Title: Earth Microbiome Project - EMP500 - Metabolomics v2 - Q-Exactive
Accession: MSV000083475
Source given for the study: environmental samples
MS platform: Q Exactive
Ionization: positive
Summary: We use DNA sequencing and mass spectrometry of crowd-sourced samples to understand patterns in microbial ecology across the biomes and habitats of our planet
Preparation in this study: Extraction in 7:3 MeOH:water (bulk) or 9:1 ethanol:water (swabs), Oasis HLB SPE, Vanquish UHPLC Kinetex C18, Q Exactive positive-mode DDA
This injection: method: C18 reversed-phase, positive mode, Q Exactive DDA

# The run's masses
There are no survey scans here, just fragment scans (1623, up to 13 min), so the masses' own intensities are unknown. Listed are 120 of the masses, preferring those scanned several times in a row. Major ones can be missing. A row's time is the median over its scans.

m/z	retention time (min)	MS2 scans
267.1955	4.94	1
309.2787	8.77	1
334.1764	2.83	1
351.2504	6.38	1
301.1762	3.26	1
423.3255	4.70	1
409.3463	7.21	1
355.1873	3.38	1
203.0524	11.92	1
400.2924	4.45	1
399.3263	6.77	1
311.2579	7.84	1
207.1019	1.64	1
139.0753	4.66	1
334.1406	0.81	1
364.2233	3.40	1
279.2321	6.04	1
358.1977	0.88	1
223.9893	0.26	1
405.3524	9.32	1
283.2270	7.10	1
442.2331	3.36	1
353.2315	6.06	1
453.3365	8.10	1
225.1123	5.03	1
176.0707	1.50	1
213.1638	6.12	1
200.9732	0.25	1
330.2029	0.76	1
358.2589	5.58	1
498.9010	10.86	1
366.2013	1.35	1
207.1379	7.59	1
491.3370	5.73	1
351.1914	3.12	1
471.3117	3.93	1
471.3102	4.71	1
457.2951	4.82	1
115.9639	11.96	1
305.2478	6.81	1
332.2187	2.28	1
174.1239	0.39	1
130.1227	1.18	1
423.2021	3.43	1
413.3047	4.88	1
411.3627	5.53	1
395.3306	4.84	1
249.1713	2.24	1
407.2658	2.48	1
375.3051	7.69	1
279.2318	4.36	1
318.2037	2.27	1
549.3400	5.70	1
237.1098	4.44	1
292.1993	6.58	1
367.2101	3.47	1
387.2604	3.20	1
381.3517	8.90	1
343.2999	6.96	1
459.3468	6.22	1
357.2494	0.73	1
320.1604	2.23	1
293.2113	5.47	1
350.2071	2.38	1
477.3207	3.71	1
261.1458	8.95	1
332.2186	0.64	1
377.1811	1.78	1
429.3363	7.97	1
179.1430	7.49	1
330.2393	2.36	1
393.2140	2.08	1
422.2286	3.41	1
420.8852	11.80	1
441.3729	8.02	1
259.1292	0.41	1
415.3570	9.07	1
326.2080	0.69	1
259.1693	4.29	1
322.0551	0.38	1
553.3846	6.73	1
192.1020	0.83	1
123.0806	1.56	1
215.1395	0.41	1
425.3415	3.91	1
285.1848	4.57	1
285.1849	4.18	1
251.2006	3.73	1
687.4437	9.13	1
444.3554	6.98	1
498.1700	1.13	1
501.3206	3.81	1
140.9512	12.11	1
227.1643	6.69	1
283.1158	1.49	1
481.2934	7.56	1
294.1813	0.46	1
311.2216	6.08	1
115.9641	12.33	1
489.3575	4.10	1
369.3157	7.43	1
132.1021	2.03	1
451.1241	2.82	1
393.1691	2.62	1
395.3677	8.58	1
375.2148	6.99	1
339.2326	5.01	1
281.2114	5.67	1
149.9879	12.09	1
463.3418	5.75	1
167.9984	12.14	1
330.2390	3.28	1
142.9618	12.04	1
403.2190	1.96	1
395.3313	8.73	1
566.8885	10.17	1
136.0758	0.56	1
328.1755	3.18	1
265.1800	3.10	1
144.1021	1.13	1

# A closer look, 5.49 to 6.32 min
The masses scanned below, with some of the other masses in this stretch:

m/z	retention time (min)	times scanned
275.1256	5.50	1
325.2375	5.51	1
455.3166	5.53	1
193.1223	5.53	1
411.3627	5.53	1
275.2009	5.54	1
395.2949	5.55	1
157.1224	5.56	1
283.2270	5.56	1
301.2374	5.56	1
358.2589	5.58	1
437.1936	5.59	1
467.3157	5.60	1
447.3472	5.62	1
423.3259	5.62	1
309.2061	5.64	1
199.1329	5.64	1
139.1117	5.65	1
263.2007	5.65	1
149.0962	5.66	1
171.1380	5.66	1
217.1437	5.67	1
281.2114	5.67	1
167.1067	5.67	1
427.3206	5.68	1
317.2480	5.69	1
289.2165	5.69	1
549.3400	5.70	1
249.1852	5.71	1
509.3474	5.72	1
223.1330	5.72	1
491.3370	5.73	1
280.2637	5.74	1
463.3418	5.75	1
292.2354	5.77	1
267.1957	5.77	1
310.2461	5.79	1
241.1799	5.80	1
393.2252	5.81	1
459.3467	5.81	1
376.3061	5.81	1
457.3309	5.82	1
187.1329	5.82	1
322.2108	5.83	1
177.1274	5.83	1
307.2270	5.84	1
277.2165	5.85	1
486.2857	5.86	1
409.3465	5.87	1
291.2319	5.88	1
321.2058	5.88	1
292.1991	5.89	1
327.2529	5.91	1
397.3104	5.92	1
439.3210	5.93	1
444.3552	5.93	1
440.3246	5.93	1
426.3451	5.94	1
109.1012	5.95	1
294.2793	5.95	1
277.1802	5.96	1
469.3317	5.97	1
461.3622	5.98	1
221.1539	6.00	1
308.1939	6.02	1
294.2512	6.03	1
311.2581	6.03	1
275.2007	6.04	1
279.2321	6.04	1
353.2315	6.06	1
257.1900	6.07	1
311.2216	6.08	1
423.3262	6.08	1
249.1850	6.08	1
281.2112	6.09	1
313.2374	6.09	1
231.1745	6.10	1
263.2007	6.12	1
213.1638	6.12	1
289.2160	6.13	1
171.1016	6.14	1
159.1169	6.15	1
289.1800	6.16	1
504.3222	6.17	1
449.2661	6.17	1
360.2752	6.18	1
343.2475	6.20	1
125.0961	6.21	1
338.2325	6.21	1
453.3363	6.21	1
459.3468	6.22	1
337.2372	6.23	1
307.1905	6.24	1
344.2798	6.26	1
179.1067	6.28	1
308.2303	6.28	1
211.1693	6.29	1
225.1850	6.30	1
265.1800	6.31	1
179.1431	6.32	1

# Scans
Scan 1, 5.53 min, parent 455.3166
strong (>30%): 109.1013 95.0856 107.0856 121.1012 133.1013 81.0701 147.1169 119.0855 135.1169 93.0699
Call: The ion is C29H43O4+. Confidence 1.00.
Peak formulas, by exact mass: 81.0701 = C6H9+; 93.0699 = C7H9+; 95.0856 = C7H11+; 107.0856 = C8H11+; 109.1013 = C8H13+; 119.0855 = C9H11+

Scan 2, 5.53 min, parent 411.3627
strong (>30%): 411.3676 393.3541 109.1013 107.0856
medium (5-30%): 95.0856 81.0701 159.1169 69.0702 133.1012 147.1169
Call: Fragments with one fitting formula: 109.1013 C8H13+, 107.0856 C8H11+, 95.0856 C7H11+, 81.0701 C6H9+, 69.0702 C5H9+.

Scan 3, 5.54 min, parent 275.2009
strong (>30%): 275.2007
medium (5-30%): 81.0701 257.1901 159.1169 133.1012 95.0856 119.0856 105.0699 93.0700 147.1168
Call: The ion is C18H27O2+. Confidence 1.00.
Peak formulas, by exact mass: 81.0701 = C6H9+ loss of C12H18O2; 93.0700 = C7H9+ loss of C11H18O2; 95.0856 = C7H11+ loss of C11H16O2; 105.0699 = C8H9+ loss of C10H18O2; 119.0856 = C9H11+ loss of C9H16O2; 257.1901 = C18H25O+ loss of H2O; 275.2007 = precursor

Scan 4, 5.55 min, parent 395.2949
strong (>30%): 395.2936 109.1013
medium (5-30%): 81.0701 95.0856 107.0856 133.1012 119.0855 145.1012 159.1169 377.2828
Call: The ion is C27H39O2+. Confidence 1.00.
Peak formulas, by exact mass: 81.0701 = C6H9+; 95.0856 = C7H11+; 107.0856 = C8H11+; 109.1013 = C8H13+; 119.0855 = C9H11+; 377.2828 = C27H37O+ loss of H2O; 395.2936 = precursor

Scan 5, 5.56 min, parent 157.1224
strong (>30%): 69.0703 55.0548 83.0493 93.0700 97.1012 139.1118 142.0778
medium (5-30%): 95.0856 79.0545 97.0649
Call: Ion C9H17O2+, likely [M+H]+ of C9H16O2; structure open. Confidence 0.94.
Peak formulas, by exact mass: 55.0548 = C4H7+ loss of C5H10O2; 69.0703 = C5H9+ loss of C4H8O2; 79.0545 = C6H7+; 83.0493 = C5H7O+ loss of C4H10O; 93.0700 = C7H9+; 95.0856 = C7H11+ loss of C2H6O2; 97.0649 = C6H9O+ loss of C3H8O; 97.1012 = C7H13+ loss of C2H4O2; 139.1118 = C9H15O+ loss of H2O
Ranked candidates for C9H16O2 [M+H]+: Hept-trans-2-en-1-yl acetate, CCCCC=CCOC(C)=O: 0.07; hex-2-en-1-yl propanoate, CCCC=CCOC(=O)CC: 0.06; Delta-nonalactone, CCCCC1CCCC(=O)O1: 0.04; Allyl hexanoate, C=CCOC(=O)CCCCC: 0.03; none of these: 0.80

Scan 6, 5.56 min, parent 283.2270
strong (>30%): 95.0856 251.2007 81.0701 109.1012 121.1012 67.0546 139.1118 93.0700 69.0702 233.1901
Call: The ion is C17H31O3+. Confidence 0.99.
Peak formulas, by exact mass: 67.0546 = C5H7+; 69.0702 = C5H9+; 81.0701 = C6H9+; 93.0700 = C7H9+ loss of C10H22O3; 95.0856 = C7H11+ loss of C10H20O3; 109.1012 = C8H13+ loss of C9H18O3; 139.1118 = C9H15O+ loss of C8H16O2; 233.1901 = C16H25O+; 251.2007 = C16H27O2+ loss of CH4O

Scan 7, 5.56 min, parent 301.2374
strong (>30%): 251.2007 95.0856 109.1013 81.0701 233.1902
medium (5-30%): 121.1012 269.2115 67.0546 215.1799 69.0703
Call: Ion C17H33O4+, likely [M+H]+ of C17H32O4; structure open. Confidence 0.99.
Peak formulas, by exact mass: 67.0546 = C5H7+; 69.0703 = C5H9+; 81.0701 = C6H9+; 95.0856 = C7H11+; 109.1013 = C8H13+ loss of C9H20O4; 215.1799 = C16H23+; 233.1902 = C16H25O+; 251.2007 = C16H27O2+; 269.2115 = C16H29O3+ loss of CH4O
Ranked candidates for C17H32O4 [M+H]+: methyl 16-hydroxy-9-oxohexadecanoate, COC(=O)CCCCCCCC(=O)CCCCCCCO: 0.49; methyl 16-hydroxy-8-oxohexadecanoate, COC(=O)CCCCCCC(=O)CCCCCCCCO: 0.05; none of these: 0.46

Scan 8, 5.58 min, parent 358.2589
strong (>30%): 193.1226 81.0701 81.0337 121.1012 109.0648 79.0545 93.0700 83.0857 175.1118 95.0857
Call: The ion is C19H36NO5+. Confidence 0.93.
Peak formulas, by exact mass: 79.0545 = C6H7+; 81.0337 = C5H5O+; 81.0701 = C6H9+; 83.0857 = C6H11+; 93.0700 = C7H9+; 95.0857 = C7H11+; 109.0648 = C7H9O+; 175.1118 = C12H15O+; 193.1226 = C12H17O2+

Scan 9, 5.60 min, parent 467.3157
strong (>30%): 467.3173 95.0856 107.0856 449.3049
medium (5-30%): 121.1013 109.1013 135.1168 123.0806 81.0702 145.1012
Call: Level 3: related to the [M+H-H2O]+ ion of enoxolone, CC1(C(=O)O)CCC2(C)CCC3(C)C(=CC(=O)C4C5(C)CCC(O)C(C)(C)C5CCC43C)C2C1, with +O -H2 (+13.9793 Da). That gives C30H43O4+. Likely change: CH2 oxidized to a carbonyl. The link is tentative.
Peak formulas, by exact mass: 81.0702 = C6H9+; 95.0856 = C7H11+; 107.0856 = C8H11+; 109.1013 = C8H13+; 123.0806 = C8H11O+; 449.3049 = C30H41O3+ loss of H2O; 467.3173 = precursor

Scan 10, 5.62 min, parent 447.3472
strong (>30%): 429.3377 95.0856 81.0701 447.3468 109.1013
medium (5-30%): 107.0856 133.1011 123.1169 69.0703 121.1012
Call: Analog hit: Ergosterol peroxide | CC(C)C(C)C=CC(C)C1CCC2C1(C)CCC1C23C=CC2(CC(O)CCC12C)OO3 | [M+H]+ | delta +18.0106 | +H2O. That gives C28H47O4+. Most simply water added: a hydrated form, or a less dehydrated ion of the same compound, position undetermined. The scaffold is a hypothesis.
Peak formulas, by exact mass: 69.0703 = C5H9+; 81.0701 = C6H9+; 95.0856 = C7H11+; 107.0856 = C8H11+; 109.1013 = C8H13+; 123.1169 = C9H15+; 429.3377 = C28H45O3+ loss of H2O; 447.3468 = precursor

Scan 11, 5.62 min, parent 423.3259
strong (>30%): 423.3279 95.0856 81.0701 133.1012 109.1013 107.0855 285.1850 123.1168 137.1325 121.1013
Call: The ion is C29H43O2+. Confidence 1.00.
Peak formulas, by exact mass: 81.0701 = C6H9+; 95.0856 = C7H11+; 107.0855 = C8H11+; 109.1013 = C8H13+; 123.1168 = C9H15+; 137.1325 = C10H17+; 285.1850 = C19H25O2+ loss of C10H18; 423.3279 = precursor

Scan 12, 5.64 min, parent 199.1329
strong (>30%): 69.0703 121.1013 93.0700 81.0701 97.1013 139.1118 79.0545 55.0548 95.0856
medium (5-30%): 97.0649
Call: The ion is C11H19O3+. Confidence 1.00.
Peak formulas, by exact mass: 55.0548 = C4H7+ loss of C7H12O3; 69.0703 = C5H9+ loss of C6H10O3; 79.0545 = C6H7+ loss of C5H12O3; 81.0701 = C6H9+ loss of C5H10O3; 93.0700 = C7H9+ loss of C4H10O3; 95.0856 = C7H11+ loss of C4H8O3; 97.0649 = C6H9O+ loss of C5H10O2; 97.1013 = C7H13+ loss of C4H6O3; 139.1118 = C9H15O+ loss of C2H4O2

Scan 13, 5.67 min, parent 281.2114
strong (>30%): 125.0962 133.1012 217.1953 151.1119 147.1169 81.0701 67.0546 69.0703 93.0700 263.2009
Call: Level 3: related to FA 18:3;O, with -CH2 (-14.0157 Da). Ion C17H29O3+, neutral C17H28O3. Suggests one CH2 fewer (demethylated form or lower homolog). Treat the relationship as a lead only.
Peak formulas, by exact mass: 67.0546 = C5H7+; 69.0703 = C5H9+; 81.0701 = C6H9+; 93.0700 = C7H9+ loss of C10H20O3; 125.0962 = C8H13O+ loss of C9H16O2; 151.1119 = C10H15O+ loss of C7H14O2; 263.2009 = C17H27O2+ loss of H2O

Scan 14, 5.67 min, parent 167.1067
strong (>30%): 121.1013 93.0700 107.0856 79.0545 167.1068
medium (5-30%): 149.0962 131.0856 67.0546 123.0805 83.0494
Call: The ion is C10H15O2+. Confidence 1.00.
Peak formulas, by exact mass: 67.0546 = C5H7+ loss of C5H8O2; 79.0545 = C6H7+ loss of C4H8O2; 83.0494 = C5H7O+ loss of C5H8O; 93.0700 = C7H9+ loss of C3H6O2; 107.0856 = C8H11+ loss of C2H4O2; 123.0805 = C8H11O+ loss of C2H4O; 149.0962 = C10H13O+ loss of H2O; 167.1068 = precursor

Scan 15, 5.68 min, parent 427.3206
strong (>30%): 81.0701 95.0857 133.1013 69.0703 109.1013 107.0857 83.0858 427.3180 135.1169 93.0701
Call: Fragments with one fitting formula: 109.1013 C8H13+, 107.0857 C8H11+, 95.0857 C7H11+, 93.0701 C7H9+, 83.0858 C6H11+, 81.0701 C6H9+, 69.0703 C5H9+.

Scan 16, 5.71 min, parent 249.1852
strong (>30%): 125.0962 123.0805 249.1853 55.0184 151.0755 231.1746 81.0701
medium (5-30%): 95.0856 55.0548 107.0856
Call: The ion is C16H25O2+. Confidence 1.00.
Peak formulas, by exact mass: 55.0184 = C3H3O+ loss of C13H22O; 55.0548 = C4H7+ loss of C12H18O2; 81.0701 = C6H9+ loss of C10H16O2; 95.0856 = C7H11+ loss of C9H14O2; 107.0856 = C8H11+ loss of C8H14O2; 123.0805 = C8H11O+ loss of C8H14O; 125.0962 = C8H13O+ loss of C8H12O; 151.0755 = C9H11O2+ loss of C7H14; 231.1746 = C16H23O+ loss of H2O; 249.1853 = precursor

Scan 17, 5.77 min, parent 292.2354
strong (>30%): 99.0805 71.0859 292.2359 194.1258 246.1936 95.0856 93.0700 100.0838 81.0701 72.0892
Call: The ion is C19H31O2+. What was isolated is the M+1 isotope of that ion. Confidence 0.97.

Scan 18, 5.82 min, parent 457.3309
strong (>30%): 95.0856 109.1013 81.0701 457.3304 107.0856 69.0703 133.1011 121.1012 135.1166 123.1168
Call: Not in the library, but it fragments like Ergosterol peroxide (CC(C)C(C)C=CC(C)C1CCC2C1(C)CCC1C23C=CC2(CC(O)CCC12C)OO3) offset by +27.9949 = +CO. Formula C29H44O4, [M+H]+. Treat the relationship as a lead only.
Peak formulas, by exact mass: 69.0703 = C5H9+; 81.0701 = C6H9+; 95.0856 = C7H11+; 107.0856 = C8H11+; 109.1013 = C8H13+; 123.1168 = C9H15+; 457.3304 = precursor

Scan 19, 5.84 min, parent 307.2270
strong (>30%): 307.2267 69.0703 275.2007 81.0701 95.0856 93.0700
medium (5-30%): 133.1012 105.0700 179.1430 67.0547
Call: The ion is C19H31O3+. Confidence 1.00.
Peak formulas, by exact mass: 67.0547 = C5H7+; 69.0703 = C5H9+; 81.0701 = C6H9+; 93.0700 = C7H9+; 95.0856 = C7H11+; 105.0700 = C8H9+; 179.1430 = C12H19O+ loss of C7H12O2; 275.2007 = C18H27O2+ loss of CH4O; 307.2267 = precursor

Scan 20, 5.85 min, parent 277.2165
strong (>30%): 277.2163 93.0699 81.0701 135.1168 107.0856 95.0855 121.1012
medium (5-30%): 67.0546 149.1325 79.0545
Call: The ion is C18H29O2+. Confidence 1.00.
Peak formulas, by exact mass: 67.0546 = C5H7+; 79.0545 = C6H7+ loss of C12H22O2; 81.0701 = C6H9+ loss of C12H20O2; 93.0699 = C7H9+ loss of C11H20O2; 95.0855 = C7H11+ loss of C11H18O2; 107.0856 = C8H11+ loss of C10H18O2; 149.1325 = C11H17+ loss of C7H12O2; 277.2163 = precursor

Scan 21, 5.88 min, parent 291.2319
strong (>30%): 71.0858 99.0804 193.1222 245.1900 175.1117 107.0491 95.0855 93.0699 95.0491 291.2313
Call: The ion is C19H31O2+. Confidence 0.99.
Peak formulas, by exact mass: 71.0858 = C5H11+; 93.0699 = C7H9+ loss of C12H22O2; 95.0491 = C6H7O+ loss of C13H24O; 95.0855 = C7H11+ loss of C12H20O2; 99.0804 = C6H11O+ loss of C13H20O; 107.0491 = C7H7O+ loss of C12H24O; 175.1117 = C12H15O+ loss of C7H16O; 193.1222 = C12H17O2+ loss of C7H14; 245.1900 = C17H25O+ loss of C2H6O; 291.2313 = precursor

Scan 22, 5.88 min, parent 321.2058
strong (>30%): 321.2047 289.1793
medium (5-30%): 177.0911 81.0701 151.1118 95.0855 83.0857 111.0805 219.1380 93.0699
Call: Ion C19H29O4+, likely [M+H]+ of C19H28O4; structure open. Confidence 0.75.
Peak formulas, by exact mass: 81.0701 = C6H9+; 83.0857 = C6H11+; 93.0699 = C7H9+; 95.0855 = C7H11+; 111.0805 = C7H11O+; 151.1118 = C10H15O+ loss of C9H14O3; 177.0911 = C11H13O2+ loss of C8H16O2; 219.1380 = C14H19O2+ loss of C5H10O2; 289.1793 = C18H25O3+ loss of CH4O; 321.2047 = precursor
Ranked candidates for C19H28O4 [M+H]+: CCC1=C(C=CC(=O)CCCCCCCC(=O)OC)CCC1=O: 0.11; none of these: 0.89

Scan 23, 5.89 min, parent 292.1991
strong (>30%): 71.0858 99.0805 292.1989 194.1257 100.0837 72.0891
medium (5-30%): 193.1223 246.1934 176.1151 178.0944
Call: The ion is C18H27O3+. What was isolated is the M+1 isotope of that ion. Confidence 0.97.

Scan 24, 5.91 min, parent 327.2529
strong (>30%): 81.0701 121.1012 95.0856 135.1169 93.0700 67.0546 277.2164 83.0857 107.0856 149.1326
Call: The ion is C19H35O4+. Confidence 1.00.
Peak formulas, by exact mass: 67.0546 = C5H7+; 81.0701 = C6H9+; 83.0857 = C6H11+; 93.0700 = C7H9+; 95.0856 = C7H11+; 107.0856 = C8H11+; 149.1326 = C11H17+ loss of C8H18O4; 277.2164 = C18H29O2+

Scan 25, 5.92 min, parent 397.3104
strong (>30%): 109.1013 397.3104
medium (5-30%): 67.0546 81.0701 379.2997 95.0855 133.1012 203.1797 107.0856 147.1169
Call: The ion is C27H41O2+. Confidence 0.99. Class: Steroids and steroid derivatives.
Peak formulas, by exact mass: 67.0546 = C5H7+; 81.0701 = C6H9+; 95.0855 = C7H11+; 107.0856 = C8H11+; 109.1013 = C8H13+; 203.1797 = C15H23+ loss of C12H18O2; 379.2997 = C27H39O+ loss of H2O; 397.3104 = precursor

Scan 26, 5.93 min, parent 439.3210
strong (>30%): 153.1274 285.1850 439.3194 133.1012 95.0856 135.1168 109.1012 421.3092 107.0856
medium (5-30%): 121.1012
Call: The ion is C29H43O3+. Confidence 0.99.
Peak formulas, by exact mass: 95.0856 = C7H11+; 107.0856 = C8H11+; 109.1012 = C8H13+; 153.1274 = C10H17O+; 285.1850 = C19H25O2+ loss of C10H18O; 421.3092 = C29H41O2+ loss of H2O; 439.3194 = precursor

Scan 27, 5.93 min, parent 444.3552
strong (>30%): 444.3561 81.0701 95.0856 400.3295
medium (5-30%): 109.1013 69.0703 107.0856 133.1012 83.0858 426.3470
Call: The ion is C29H47O3+. What was isolated is the M+1 isotope of that ion. Confidence 0.95.

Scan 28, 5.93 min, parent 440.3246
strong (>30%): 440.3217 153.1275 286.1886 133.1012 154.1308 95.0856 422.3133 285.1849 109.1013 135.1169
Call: Best ion formula, uncertain: C29H43O3+. What was isolated is the M+1 isotope of that ion. Confidence 0.83.

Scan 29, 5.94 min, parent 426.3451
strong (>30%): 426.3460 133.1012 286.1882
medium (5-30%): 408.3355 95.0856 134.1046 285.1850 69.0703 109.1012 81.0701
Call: Best ion formula, uncertain: C29H45O2+. What was isolated is the M+1 isotope of that ion. Confidence 0.65.

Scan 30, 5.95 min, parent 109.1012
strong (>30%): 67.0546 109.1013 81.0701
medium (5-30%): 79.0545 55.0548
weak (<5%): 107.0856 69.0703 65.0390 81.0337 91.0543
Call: The ion is C8H13+. May be an in-source fragment. Confidence 1.00.
Peak formulas, by exact mass: 55.0548 = C4H7+ loss of C4H6; 67.0546 = C5H7+ loss of C3H6; 79.0545 = C6H7+ loss of C2H6; 81.0701 = C6H9+ loss of C2H4; 109.1013 = precursor

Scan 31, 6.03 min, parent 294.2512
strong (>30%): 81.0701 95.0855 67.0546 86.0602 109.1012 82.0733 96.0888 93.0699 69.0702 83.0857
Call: Tentatively the lipid FA 17:3 ethyl ester (C19H32O2, [M+H]+). What was isolated is the M+1 isotope of that ion. Confidence 0.63.

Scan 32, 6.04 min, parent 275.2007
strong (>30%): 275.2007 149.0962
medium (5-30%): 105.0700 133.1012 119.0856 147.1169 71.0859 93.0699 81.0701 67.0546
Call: The ion is C18H27O2+. Confidence 1.00.
Peak formulas, by exact mass: 67.0546 = C5H7+; 71.0859 = C5H11+; 81.0701 = C6H9+ loss of C12H18O2; 93.0699 = C7H9+ loss of C11H18O2; 105.0700 = C8H9+ loss of C10H18O2; 119.0856 = C9H11+ loss of C9H16O2; 149.0962 = C10H13O+ loss of C8H14O; 275.2007 = precursor

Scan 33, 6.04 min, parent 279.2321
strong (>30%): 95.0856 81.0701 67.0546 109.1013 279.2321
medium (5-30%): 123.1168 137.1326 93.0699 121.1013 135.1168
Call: The ion is C18H31O2+. Confidence 1.00. Class: Fatty Acyls.
Peak formulas, by exact mass: 67.0546 = C5H7+; 81.0701 = C6H9+ loss of C12H22O2; 93.0699 = C7H9+ loss of C11H22O2; 95.0856 = C7H11+ loss of C11H20O2; 109.1013 = C8H13+ loss of C10H18O2; 123.1168 = C9H15+ loss of C9H16O2; 137.1326 = C10H17+ loss of C8H14O2; 279.2321 = precursor

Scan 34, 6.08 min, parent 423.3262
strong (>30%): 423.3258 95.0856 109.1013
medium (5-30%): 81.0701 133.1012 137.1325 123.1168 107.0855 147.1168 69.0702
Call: The ion is C29H43O2+. Confidence 1.00.
Peak formulas, by exact mass: 69.0702 = C5H9+; 81.0701 = C6H9+; 95.0856 = C7H11+; 107.0855 = C8H11+; 109.1013 = C8H13+; 123.1168 = C9H15+; 137.1325 = C10H17+; 423.3258 = precursor

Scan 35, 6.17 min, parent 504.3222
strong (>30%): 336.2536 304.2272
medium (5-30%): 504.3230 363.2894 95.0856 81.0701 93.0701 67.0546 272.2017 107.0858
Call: Best ion formula, uncertain: C31H42N3O3+. Confidence 0.79.
Peak formulas, by exact mass: 67.0546 = C5H7+; 81.0701 = C6H9+; 93.0701 = C7H9+; 95.0856 = C7H11+; 107.0858 = C8H11+; 272.2017 = C18H26NO+; 304.2272 = C19H30NO2+; 336.2536 = C20H34NO3+ loss of C11H8N2; 504.3230 = precursor

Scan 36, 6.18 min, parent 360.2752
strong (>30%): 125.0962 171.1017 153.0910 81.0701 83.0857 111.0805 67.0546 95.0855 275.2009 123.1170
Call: Best ion formula, uncertain: C19H38NO5+. Confidence 0.80.
Peak formulas, by exact mass: 67.0546 = C5H7+; 81.0701 = C6H9+; 83.0857 = C6H11+; 95.0855 = C7H11+; 111.0805 = C7H11O+; 123.1170 = C9H15+; 125.0962 = C8H13O+; 153.0910 = C9H13O2+; 171.1017 = C9H15O3+ loss of C10H23NO2; 275.2009 = C18H27O2+

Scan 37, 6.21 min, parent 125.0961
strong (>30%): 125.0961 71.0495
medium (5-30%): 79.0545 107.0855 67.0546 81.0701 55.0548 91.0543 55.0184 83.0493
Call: The ion is C8H13O+. A better scan would help confirm this. Confidence 0.98.
Peak formulas, by exact mass: 55.0184 = C3H3O+ loss of C5H10; 55.0548 = C4H7+ loss of C4H6O; 67.0546 = C5H7+ loss of C3H6O; 71.0495 = C4H7O+ loss of C4H6; 79.0545 = C6H7+ loss of C2H6O; 81.0701 = C6H9+ loss of C2H4O; 83.0493 = C5H7O+ loss of C3H6; 91.0543 = C7H7+; 107.0855 = C8H11+ loss of H2O; 125.0961 = precursor

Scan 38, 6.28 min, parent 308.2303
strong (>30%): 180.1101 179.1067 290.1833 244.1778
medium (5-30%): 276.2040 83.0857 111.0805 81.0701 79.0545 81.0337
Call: Best ion formula, uncertain: C19H31O3+. What was isolated is the M+1 isotope of that ion. Confidence 0.81.

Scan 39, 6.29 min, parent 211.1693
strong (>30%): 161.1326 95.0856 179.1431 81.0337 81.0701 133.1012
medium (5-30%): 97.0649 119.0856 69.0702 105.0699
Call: Tentatively the lipid FA 12:2 methyl ester (C13H22O2, [M+H]+). Confidence 0.53.
Peak formulas, by exact mass: 69.0702 = C5H9+ loss of C8H14O2; 81.0337 = C5H5O+ loss of C8H18O; 81.0701 = C6H9+ loss of C7H14O2; 95.0856 = C7H11+ loss of C6H12O2; 97.0649 = C6H9O+ loss of C7H14O; 105.0699 = C8H9+; 161.1326 = C12H17+; 179.1431 = C12H19O+ loss of CH4O

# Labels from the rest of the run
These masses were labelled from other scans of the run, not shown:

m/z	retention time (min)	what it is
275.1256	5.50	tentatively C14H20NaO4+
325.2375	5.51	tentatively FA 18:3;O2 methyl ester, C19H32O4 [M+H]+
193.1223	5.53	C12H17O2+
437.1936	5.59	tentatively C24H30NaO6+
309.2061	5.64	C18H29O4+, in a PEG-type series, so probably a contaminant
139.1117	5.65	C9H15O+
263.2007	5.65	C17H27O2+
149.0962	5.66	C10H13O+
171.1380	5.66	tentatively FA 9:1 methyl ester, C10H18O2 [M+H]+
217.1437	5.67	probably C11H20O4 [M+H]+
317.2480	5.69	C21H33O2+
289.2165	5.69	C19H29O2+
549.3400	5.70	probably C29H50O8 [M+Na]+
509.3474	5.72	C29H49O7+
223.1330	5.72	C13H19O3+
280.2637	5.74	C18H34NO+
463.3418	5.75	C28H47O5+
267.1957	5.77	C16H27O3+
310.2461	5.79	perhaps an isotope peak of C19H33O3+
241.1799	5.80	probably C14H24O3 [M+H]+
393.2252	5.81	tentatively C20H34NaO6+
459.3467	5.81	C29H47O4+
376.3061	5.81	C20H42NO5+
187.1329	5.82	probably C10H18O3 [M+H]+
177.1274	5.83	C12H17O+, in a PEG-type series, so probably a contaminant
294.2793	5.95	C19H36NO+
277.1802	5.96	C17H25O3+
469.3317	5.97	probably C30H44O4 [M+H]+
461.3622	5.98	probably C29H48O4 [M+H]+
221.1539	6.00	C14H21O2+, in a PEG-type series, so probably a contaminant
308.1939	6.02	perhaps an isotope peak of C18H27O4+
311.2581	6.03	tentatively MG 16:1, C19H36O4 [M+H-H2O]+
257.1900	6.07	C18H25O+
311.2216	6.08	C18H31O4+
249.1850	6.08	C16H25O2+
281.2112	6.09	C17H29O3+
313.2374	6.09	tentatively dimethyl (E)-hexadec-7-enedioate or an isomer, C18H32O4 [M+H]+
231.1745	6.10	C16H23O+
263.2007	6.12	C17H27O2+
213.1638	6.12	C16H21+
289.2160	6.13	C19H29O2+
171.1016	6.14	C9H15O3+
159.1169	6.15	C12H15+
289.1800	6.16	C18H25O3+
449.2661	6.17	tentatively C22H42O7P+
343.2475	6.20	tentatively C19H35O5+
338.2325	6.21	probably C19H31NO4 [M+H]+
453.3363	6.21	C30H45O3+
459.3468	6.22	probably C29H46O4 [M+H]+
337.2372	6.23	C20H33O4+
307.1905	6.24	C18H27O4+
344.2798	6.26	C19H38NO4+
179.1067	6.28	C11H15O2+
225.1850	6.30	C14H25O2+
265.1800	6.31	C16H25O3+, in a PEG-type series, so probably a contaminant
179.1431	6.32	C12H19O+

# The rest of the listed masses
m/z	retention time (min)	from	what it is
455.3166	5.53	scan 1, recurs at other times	C29H43O4+ (perhaps background, or a peak's tail)
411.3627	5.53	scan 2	no label
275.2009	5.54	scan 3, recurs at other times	C18H27O2+ (perhaps background, or a peak's tail)
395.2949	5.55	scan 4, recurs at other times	C27H39O2+ (perhaps background, or a peak's tail)
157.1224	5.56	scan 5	probably C9H16O2 [M+H]+
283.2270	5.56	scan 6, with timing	probably [M+H-H2O]+ of the molecule that gives 301.2374 (C17H32O4)
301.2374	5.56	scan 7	probably C17H32O4 [M+H]+
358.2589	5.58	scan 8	C19H36NO5+
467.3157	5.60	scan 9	C30H43O4+
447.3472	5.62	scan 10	C28H47O4+
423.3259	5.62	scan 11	C29H43O2+
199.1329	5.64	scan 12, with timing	probably [M+H-H2O]+ of the molecule that gives 217.1437 (C11H20O4)
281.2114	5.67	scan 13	C17H29O3+
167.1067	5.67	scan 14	C10H15O2+
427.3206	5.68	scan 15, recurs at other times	no label (perhaps background, or a peak's tail)
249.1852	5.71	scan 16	C16H25O2+
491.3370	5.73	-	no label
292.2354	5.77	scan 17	perhaps an isotope peak of C19H31O2+
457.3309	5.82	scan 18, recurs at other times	probably C29H44O4 [M+H]+ (perhaps background, or a peak's tail)
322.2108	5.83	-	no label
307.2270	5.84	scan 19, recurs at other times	C19H31O3+ (perhaps background, or a peak's tail)
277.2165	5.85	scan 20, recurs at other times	C18H29O2+ (perhaps background, or a peak's tail)
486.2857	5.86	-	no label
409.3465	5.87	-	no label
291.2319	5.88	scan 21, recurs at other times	C19H31O2+ (perhaps background, or a peak's tail)
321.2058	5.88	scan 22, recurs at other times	probably C19H28O4 [M+H]+ (perhaps background, or a peak's tail)
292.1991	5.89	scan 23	perhaps an isotope peak of C18H27O3+
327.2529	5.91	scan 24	C19H35O4+
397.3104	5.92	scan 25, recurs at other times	C27H41O2+ (perhaps background, or a peak's tail)
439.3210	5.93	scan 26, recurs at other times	C29H43O3+ (perhaps background, or a peak's tail)
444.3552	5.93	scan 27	perhaps an isotope peak of C29H47O3+
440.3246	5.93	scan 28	perhaps an isotope peak of C29H43O3+
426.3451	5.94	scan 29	perhaps an isotope peak of C29H45O2+
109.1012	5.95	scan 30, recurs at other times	C8H13+ (perhaps background, or a peak's tail)
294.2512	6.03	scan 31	perhaps an isotope peak of C19H33O2+
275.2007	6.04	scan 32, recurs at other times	C18H27O2+ (perhaps background, or a peak's tail)
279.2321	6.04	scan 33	C18H31O2+
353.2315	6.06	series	likely a PEG-type polymer or detergent, one of a series with steps of C2H4O
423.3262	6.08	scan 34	C29H43O2+
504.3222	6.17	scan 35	tentatively C31H42N3O3+
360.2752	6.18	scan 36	tentatively C19H38NO5+
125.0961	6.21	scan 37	probably C8H13O+
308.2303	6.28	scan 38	perhaps an isotope peak of C19H31O3+
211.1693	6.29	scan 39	tentatively FA 12:2 methyl ester, C13H22O2 [M+H]+

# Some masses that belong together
- At 5.56 min, 2 masses probably come from one molecule, C17H32O4: 301.2374 [M+H]+ and 283.2270 [M+H-H2O]+.
- At 5.67 min, 2 masses probably come from one molecule, C11H20O4: 217.1437 [M+H]+ and 199.1329 [M+H-H2O]+.